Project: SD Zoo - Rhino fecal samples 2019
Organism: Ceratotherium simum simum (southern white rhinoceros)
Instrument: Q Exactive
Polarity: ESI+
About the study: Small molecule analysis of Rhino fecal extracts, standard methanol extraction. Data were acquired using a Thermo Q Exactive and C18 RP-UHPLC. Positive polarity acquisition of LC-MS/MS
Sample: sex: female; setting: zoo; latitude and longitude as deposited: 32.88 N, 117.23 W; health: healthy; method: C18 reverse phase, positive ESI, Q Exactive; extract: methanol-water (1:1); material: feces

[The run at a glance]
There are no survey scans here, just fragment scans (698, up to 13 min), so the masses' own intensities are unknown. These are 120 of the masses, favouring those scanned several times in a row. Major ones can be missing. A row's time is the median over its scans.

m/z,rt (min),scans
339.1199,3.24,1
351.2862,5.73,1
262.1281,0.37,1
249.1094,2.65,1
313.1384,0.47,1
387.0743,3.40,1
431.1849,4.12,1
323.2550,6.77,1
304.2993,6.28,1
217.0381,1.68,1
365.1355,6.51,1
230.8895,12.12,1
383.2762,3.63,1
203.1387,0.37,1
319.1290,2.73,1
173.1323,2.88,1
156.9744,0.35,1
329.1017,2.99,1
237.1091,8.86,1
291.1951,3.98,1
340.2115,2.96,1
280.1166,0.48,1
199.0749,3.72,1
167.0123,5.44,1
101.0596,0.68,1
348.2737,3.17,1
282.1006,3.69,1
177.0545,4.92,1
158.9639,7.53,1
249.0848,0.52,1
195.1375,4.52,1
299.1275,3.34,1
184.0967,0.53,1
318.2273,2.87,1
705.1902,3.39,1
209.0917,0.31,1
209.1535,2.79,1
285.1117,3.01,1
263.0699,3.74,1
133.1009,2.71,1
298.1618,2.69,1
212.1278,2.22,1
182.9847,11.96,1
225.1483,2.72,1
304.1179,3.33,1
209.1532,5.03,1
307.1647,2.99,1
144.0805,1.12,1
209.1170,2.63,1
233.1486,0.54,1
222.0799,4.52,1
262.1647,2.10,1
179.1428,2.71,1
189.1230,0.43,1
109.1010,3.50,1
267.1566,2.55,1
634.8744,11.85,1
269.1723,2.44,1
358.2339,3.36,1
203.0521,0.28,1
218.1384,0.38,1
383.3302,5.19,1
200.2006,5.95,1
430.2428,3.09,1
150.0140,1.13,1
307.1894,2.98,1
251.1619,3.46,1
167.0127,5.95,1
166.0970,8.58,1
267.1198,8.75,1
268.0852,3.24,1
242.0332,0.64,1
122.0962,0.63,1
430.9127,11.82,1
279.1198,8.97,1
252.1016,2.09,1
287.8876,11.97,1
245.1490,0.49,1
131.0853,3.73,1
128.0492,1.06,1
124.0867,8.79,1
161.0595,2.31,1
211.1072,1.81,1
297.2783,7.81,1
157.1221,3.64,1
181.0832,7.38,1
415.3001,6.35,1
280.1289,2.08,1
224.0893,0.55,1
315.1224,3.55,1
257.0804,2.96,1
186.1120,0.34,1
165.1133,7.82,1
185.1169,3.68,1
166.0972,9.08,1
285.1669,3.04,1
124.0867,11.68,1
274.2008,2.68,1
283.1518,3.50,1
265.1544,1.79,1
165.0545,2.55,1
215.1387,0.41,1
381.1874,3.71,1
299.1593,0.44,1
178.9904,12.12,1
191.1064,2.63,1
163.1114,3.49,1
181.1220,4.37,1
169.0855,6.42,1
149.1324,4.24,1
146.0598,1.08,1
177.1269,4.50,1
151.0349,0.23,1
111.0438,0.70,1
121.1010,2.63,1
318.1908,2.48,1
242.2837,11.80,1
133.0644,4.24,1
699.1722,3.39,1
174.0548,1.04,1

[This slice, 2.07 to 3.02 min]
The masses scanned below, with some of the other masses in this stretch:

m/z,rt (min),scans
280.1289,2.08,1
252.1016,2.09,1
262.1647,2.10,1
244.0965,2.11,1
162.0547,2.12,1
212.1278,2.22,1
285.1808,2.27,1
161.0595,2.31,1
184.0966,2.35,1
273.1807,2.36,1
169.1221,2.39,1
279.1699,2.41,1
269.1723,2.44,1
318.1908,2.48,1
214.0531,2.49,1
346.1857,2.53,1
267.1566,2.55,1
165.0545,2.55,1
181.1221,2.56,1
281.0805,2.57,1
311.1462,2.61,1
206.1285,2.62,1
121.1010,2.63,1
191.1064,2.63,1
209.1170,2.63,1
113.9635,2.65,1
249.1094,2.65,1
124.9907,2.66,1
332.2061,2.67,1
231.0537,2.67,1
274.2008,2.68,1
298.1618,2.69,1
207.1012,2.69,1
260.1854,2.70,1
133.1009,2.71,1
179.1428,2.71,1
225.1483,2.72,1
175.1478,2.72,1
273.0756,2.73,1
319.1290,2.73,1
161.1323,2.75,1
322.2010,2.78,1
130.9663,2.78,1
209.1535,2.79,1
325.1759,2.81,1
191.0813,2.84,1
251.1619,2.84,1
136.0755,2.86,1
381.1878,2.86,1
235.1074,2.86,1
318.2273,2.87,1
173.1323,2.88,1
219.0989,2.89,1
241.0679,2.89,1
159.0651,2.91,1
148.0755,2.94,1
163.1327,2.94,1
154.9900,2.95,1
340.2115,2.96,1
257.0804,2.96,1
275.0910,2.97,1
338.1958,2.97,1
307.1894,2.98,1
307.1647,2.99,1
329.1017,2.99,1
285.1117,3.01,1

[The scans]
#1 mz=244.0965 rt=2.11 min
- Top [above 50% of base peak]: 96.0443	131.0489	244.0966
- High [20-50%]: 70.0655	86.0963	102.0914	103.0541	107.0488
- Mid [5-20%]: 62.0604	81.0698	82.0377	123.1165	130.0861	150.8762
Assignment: Best ion formula, uncertain: C14H14NO3+. Confidence 0.86.
Peak assignments: 62.0604 C2H8NO+ | 70.0655 C4H8N+ | 81.0698 C6H9+ | 96.0443 C5H6NO+ | 103.0541 C8H7+ | 107.0488 C7H7O+ | 131.0489 C9H7O+ | 244.0966 C14H14NO3+ (precursor)

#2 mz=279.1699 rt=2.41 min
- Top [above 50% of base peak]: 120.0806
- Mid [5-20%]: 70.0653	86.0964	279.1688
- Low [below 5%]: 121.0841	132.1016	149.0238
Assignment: H-Phe-Leu-OH, C15H22N2O3, [M+H]+, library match (level 2). SMILES CC(C)CC(NC(=O)C(N)Cc1ccccc1)C(=O)O Alternative with the same formula: Phenylalanylisoleucine (CCC(C)C(NC(=O)C(N)Cc1ccccc1)C(=O)O).
Peak assignments: 70.0653 C4H8N+ | 86.0964 C5H12N+ | 120.0806 C8H10N+ | 132.1016 C6H14NO2+ | 279.1688 C15H23N2O3+ (precursor)

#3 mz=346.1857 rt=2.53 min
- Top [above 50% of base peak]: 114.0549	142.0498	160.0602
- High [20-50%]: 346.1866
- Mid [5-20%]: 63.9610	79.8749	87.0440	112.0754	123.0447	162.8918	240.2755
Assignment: Best ion formula, uncertain: C16H28NO7+. This spectrum alone may not be enough to confirm it. Confidence 0.55.
Peak assignments: 87.0440 C4H7O2+ | 123.0447 C7H7O2+ | 160.0602 C6H10NO4+ | 346.1866 C16H28NO7+ (precursor)

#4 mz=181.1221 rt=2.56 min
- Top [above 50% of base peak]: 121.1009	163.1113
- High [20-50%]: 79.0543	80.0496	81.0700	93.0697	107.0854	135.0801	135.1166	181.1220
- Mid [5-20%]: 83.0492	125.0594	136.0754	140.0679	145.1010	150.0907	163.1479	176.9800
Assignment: Likely formula C11H16O2 ([M+H]+, ion C11H17O2+). Confidence 0.86.
Peak assignments: 79.0543 C6H7+ | 81.0700 C6H9+ | 83.0492 C5H7O+ (loss of C6H10O) | 93.0697 C7H9+ (loss of C4H8O2) | 107.0854 C8H11+ (loss of C3H6O2) | 121.1009 C9H13+ (loss of C2H4O2) | 125.0594 C7H9O2+ (loss of C4H8) | 135.0801 C9H11O+ (loss of C2H6O) | 135.1166 C10H15+ (loss of CH2O2) | 145.1010 C11H13+ (loss of 2 H2O) | 163.1113 C11H15O+ (loss of H2O) | 181.1220 C11H17O2+ (precursor)
Ranked candidates for C11H16O2 [M+H]+: Dihydroactinidiolide, CC1(C)CCCC2(C)OC(=O)C=C12: 30% | 4-(4-methylpent-3-enyl)-2,3-dihydropyran-6-one, CC(C)=CCCC1=CC(=O)OCC1: 5% | something else: 65%

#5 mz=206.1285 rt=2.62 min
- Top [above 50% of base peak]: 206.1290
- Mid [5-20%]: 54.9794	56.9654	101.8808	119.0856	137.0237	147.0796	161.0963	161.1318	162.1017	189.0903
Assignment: Best ion formula, uncertain: C11H16N3O+. Another ion of the same compound would help confirm this.

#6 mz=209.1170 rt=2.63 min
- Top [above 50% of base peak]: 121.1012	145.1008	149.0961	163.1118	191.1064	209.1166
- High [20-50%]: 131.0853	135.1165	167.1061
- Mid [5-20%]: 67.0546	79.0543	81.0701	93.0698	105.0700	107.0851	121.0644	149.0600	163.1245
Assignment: [M+H-H2O]+ of C12H18O4; a weak lead is 12-hydroxyjasmonic acid, O=C(O)CC1CCC(=O)C1CC=CCCO or something close to it. Confidence 0.63.
Peak assignments: 67.0546 C5H7+ | 79.0543 C6H7+ | 81.0701 C6H9+ | 93.0698 C7H9+ | 105.0700 C8H9+ | 107.0851 C8H11+ | 121.0644 C8H9O+ (loss of C4H8O2) | 121.1012 C9H13+ (loss of C3H4O3) | 131.0853 C10H11+ (loss of C2H6O3) | 135.1165 C10H15+ (loss of C2H2O3) | 145.1008 C11H13+ (loss of CH2O2 + H2O) | 149.0600 C9H9O2+ (loss of C3H8O) | 149.0961 C10H13O+ (loss of C2H4O2) | 163.1118 C11H15O+ (loss of CH2O2) | 167.1061 C10H15O2+ (loss of C2H2O) | 191.1064 C12H15O2+ (loss of H2O) | 209.1166 C12H17O3+ (precursor)
Ranked candidates for C12H18O4 [M+H-H2O]+: 12-hydroxyjasmonic acid, O=C(O)CC1CCC(=O)C1CC=CCCO: 22% | 4'-hydroxyjasmonic acid, CC(O)C=CCC1C(=O)CCC1CC(=O)O: 6% | something else: 72%

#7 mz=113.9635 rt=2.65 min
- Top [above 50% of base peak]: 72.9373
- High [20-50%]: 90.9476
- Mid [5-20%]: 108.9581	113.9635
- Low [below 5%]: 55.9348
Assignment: Probably not a sample metabolite as such: iron adduct ion, FeC2H4NO+. Confidence 0.97.

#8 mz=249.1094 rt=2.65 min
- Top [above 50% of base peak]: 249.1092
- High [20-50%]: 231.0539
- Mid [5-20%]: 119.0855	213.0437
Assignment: Best ion formula, uncertain: C12H18NaO4+. Another ion of the same compound would help confirm this.

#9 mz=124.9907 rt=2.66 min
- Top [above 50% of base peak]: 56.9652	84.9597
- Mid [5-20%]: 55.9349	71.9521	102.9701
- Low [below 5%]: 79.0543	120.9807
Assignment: Reads as inorganic or metal-containing ion. Confidence 0.80.

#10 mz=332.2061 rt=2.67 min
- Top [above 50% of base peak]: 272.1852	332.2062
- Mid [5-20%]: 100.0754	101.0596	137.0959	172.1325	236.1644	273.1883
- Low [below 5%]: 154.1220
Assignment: Likely formula C16H29NO6 ([M+H]+, ion C16H30NO6+). Confidence 0.79.
Peak assignments: 100.0754 C5H10NO+ | 101.0596 C5H9O2+ | 137.0959 C9H13O+ | 154.1220 C9H16NO+ | 172.1325 C9H18NO2+ | 236.1644 C14H22NO2+ | 272.1852 C14H26NO4+ (loss of C2H4O2) | 332.2062 C16H30NO6+ (precursor)

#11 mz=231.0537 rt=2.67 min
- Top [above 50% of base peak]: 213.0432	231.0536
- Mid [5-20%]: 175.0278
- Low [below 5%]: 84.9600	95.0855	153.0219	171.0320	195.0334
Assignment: Reads as metal adduct ion. Confidence 0.95.

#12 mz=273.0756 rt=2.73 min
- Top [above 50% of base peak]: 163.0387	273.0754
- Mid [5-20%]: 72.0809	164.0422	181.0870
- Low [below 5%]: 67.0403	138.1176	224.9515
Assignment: Likely formula C15H12O5 ([M+H]+, ion C15H13O5+). Confidence 0.86.
Peak assignments: 163.0387 C9H7O3+ | 273.0754 C15H13O5+ (precursor)

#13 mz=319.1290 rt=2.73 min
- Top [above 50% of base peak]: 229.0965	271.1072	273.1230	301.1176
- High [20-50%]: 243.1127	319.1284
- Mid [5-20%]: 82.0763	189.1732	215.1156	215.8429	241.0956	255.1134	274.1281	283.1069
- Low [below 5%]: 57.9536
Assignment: Likely formula C16H18N2O5 ([M+H]+, ion C16H19N2O5+). Confidence 0.81.
Peak assignments: 229.0965 C13H13N2O2+ (loss of C3H6O3) | 243.1127 C14H15N2O2+ (loss of C2H4O3) | 255.1134 C15H15N2O2+ (loss of CH2O2 + H2O) | 271.1072 C15H15N2O3+ (loss of CH4O2) | 273.1230 C15H17N2O3+ (loss of CH2O2) | 283.1069 C16H15N2O3+ (loss of 2 H2O) | 301.1176 C16H17N2O4+ (loss of H2O) | 319.1284 C16H19N2O5+ (precursor)

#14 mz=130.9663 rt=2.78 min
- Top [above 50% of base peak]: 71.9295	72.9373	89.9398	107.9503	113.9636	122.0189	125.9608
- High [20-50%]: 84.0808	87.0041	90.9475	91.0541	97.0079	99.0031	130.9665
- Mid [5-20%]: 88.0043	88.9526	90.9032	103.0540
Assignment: Probably not a sample metabolite as such: iron adduct ion, FeC2H5NO2+. Confidence 0.97.

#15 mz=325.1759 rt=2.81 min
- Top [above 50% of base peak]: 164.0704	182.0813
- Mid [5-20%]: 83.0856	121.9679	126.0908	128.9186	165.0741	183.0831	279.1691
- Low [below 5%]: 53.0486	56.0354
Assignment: Best ion formula, uncertain: C16H25N2O5+. This scan alone may not settle the call. Confidence 0.78.
Peak assignments: 83.0856 C6H11+ | 126.0908 C7H12NO+ | 164.0704 C9H10NO2+ | 182.0813 C9H12NO3+ | 279.1691 C15H23N2O3+ (loss of CH2O2)

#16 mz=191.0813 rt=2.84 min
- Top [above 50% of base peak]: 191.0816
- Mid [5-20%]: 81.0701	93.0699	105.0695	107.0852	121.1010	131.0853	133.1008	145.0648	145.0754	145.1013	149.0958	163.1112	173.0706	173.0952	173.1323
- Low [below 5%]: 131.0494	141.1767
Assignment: Composition C10H11N2O2+; not identified further. May be an in-source fragment.

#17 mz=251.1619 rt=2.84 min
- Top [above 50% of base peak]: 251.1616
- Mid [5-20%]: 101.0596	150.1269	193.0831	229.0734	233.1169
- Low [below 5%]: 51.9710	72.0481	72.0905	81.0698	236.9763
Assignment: Best ion formula, uncertain: C13H24NaO3+. This scan alone may not settle the call.

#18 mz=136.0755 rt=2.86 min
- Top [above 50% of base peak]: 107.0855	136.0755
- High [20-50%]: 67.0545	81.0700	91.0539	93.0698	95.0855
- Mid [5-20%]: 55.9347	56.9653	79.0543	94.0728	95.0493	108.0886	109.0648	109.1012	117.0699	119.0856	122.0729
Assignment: Composition C8H10NO+; not identified further.

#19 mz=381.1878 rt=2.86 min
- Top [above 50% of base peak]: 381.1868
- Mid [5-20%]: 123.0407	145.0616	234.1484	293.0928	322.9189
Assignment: Best ion formula, uncertain: C18H30NaO7+. This scan alone may not settle the call.

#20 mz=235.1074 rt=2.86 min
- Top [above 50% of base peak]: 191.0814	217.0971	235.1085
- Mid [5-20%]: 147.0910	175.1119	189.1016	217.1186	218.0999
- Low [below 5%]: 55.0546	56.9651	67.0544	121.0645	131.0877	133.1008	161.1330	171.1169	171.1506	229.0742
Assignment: Tentatively 4-(2-hydroxyethyl)-6,7-dimethyl-1H-quinoxaline-2,3-dione, Cc1cc2[nH]c(=O)c(=O)n(CCO)c2cc1C (C12H14N2O3, [M+H]+). Confidence 0.54.
Peak assignments: 67.0544 C5H7+ | 121.0645 C8H9O+ | 133.1008 C10H13+ | 147.0910 C9H11N2+ (loss of C3H4O3) | 189.1016 C11H13N2O+ (loss of CH2O2) | 191.0814 C10H11N2O2+ (loss of C2H4O) | 217.0971 C12H13N2O2+ (loss of H2O) | 235.1085 C12H15N2O3+ (precursor)
Ranked candidates for C12H14N2O3 [M+H]+: 4-(2-hydroxyethyl)-6,7-dimethyl-1H-quinoxaline-2,3-dione, Cc1cc2[nH]c(=O)c(=O)n(CCO)c2cc1C: 54% | something else: 46%

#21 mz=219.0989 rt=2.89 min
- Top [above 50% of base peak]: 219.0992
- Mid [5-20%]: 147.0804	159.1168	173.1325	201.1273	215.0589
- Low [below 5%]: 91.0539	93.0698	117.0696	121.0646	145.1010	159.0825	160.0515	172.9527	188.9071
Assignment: Composition C11H16NaO3+; not identified further. Another ion of the same compound would help confirm this.

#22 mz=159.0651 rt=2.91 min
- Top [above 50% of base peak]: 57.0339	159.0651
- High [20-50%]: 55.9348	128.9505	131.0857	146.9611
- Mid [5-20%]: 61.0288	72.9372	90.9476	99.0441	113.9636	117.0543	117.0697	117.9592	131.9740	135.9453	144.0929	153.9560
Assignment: Best ion formula, uncertain: C7H11O4+. May be an in-source fragment.

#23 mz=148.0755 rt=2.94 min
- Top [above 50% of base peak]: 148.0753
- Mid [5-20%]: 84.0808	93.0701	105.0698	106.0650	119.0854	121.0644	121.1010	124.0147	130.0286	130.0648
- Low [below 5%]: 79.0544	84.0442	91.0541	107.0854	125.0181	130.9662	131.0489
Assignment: Composition C9H10NO+; not identified further.

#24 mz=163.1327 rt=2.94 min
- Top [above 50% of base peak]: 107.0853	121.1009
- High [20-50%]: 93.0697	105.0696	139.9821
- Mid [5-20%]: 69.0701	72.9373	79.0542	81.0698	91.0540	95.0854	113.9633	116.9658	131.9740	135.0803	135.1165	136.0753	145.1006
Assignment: Likely formula C8H18O3 ([M+H]+, ion C8H19O3+).

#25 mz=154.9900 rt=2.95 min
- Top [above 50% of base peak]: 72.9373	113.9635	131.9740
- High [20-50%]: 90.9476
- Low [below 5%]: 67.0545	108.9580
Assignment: Reads as inorganic or metal-containing ion. Confidence 0.80.

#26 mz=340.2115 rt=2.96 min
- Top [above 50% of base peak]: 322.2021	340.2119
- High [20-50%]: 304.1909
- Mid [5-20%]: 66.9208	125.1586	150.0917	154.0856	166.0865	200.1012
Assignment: Likely formula C18H29NO5 ([M+H]+, ion C18H30NO5+).

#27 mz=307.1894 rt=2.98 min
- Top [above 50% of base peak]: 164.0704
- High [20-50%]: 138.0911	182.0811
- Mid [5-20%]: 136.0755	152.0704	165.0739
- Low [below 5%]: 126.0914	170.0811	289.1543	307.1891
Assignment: Best ion formula, uncertain: C18H27O4+. This scan alone may not settle the call. Much of the strong signal is not assigned to this ion.

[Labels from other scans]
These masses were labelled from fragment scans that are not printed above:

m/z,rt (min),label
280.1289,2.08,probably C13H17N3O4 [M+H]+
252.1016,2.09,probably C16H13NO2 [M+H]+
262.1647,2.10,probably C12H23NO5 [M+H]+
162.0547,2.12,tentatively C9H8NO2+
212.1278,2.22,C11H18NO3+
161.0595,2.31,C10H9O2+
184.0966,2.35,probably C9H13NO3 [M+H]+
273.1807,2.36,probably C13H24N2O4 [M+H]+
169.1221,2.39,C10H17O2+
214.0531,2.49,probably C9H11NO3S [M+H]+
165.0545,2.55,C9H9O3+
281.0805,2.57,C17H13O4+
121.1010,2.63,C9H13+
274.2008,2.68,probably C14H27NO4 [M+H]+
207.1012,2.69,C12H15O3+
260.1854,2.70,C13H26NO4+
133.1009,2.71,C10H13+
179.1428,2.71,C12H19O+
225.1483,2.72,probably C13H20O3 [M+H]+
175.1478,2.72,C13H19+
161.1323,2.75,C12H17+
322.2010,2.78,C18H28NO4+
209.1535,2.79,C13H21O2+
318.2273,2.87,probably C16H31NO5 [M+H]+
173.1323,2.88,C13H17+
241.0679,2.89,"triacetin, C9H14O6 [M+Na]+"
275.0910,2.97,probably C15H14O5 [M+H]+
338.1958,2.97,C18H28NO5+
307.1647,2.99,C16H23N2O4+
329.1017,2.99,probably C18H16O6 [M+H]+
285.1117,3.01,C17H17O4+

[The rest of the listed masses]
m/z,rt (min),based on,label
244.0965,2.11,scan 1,tentatively C14H14NO3+
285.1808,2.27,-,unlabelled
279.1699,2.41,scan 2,"putatively H-Phe-Leu-OH or an isomer, C15H22N2O3 [M+H]+"
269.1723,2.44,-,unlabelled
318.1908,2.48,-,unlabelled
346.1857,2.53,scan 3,tentatively C16H28NO7+
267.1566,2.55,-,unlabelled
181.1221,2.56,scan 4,probably C11H16O2 [M+H]+
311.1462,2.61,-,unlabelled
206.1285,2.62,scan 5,tentatively C11H16N3O+
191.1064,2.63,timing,probably [M+H-2H2O]+ of the molecule that gives 209.1170 (tentatively 12-hydroxyjasmonic acid or an isomer)
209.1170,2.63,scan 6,"tentatively 12-hydroxyjasmonic acid or an isomer, C12H18O4 [M+H-H2O]+"
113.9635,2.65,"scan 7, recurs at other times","probably an iron adduct ion (perhaps background, or a peak's tail)"
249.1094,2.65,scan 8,tentatively C12H18NaO4+
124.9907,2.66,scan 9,probably an inorganic or metal-containing ion
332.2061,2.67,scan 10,probably C16H29NO6 [M+H]+
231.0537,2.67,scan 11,probably a metal adduct ion
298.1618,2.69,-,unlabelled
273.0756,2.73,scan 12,probably C15H12O5 [M+H]+
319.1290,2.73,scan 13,probably C16H18N2O5 [M+H]+
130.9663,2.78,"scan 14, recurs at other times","probably an iron adduct ion (perhaps background, or a peak's tail)"
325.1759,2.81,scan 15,tentatively C16H25N2O5+
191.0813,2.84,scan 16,probably C10H11N2O2+
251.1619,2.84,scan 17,tentatively C13H24NaO3+
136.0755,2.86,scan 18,probably C8H10NO+
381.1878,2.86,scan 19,tentatively C18H30NaO7+
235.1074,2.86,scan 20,"tentatively 4-(2-hydroxyethyl)-6,7-dimethyl-1H-quinoxaline-2,3-dione, C12H14N2O3 [M+H]+"
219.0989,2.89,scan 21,probably C11H16NaO3+
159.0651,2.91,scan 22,tentatively C7H11O4+
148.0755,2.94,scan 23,probably C9H10NO+
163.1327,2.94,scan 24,probably C8H18O3 [M+H]+
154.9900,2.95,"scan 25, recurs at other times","probably an inorganic or metal-containing ion (perhaps background, or a peak's tail)"
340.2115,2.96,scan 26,probably C18H29NO5 [M+H]+
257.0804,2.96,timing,probably [M+H-H2O]+ of the molecule that gives 275.0910 (C15H14O5)
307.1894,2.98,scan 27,tentatively C18H27O4+ (the spectrum may be mixed)

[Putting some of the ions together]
- At 2.63 min, 2 masses probably come from one molecule, tentatively 12-hydroxyjasmonic acid or an isomer (C12H18O4): 209.1170 [M+H-H2O]+ and 191.1064 [M+H-2H2O]+.
- At 2.97 min, 2 masses probably come from one molecule, C15H14O5: 275.0910 [M+H]+ and 257.0804 [M+H-H2O]+.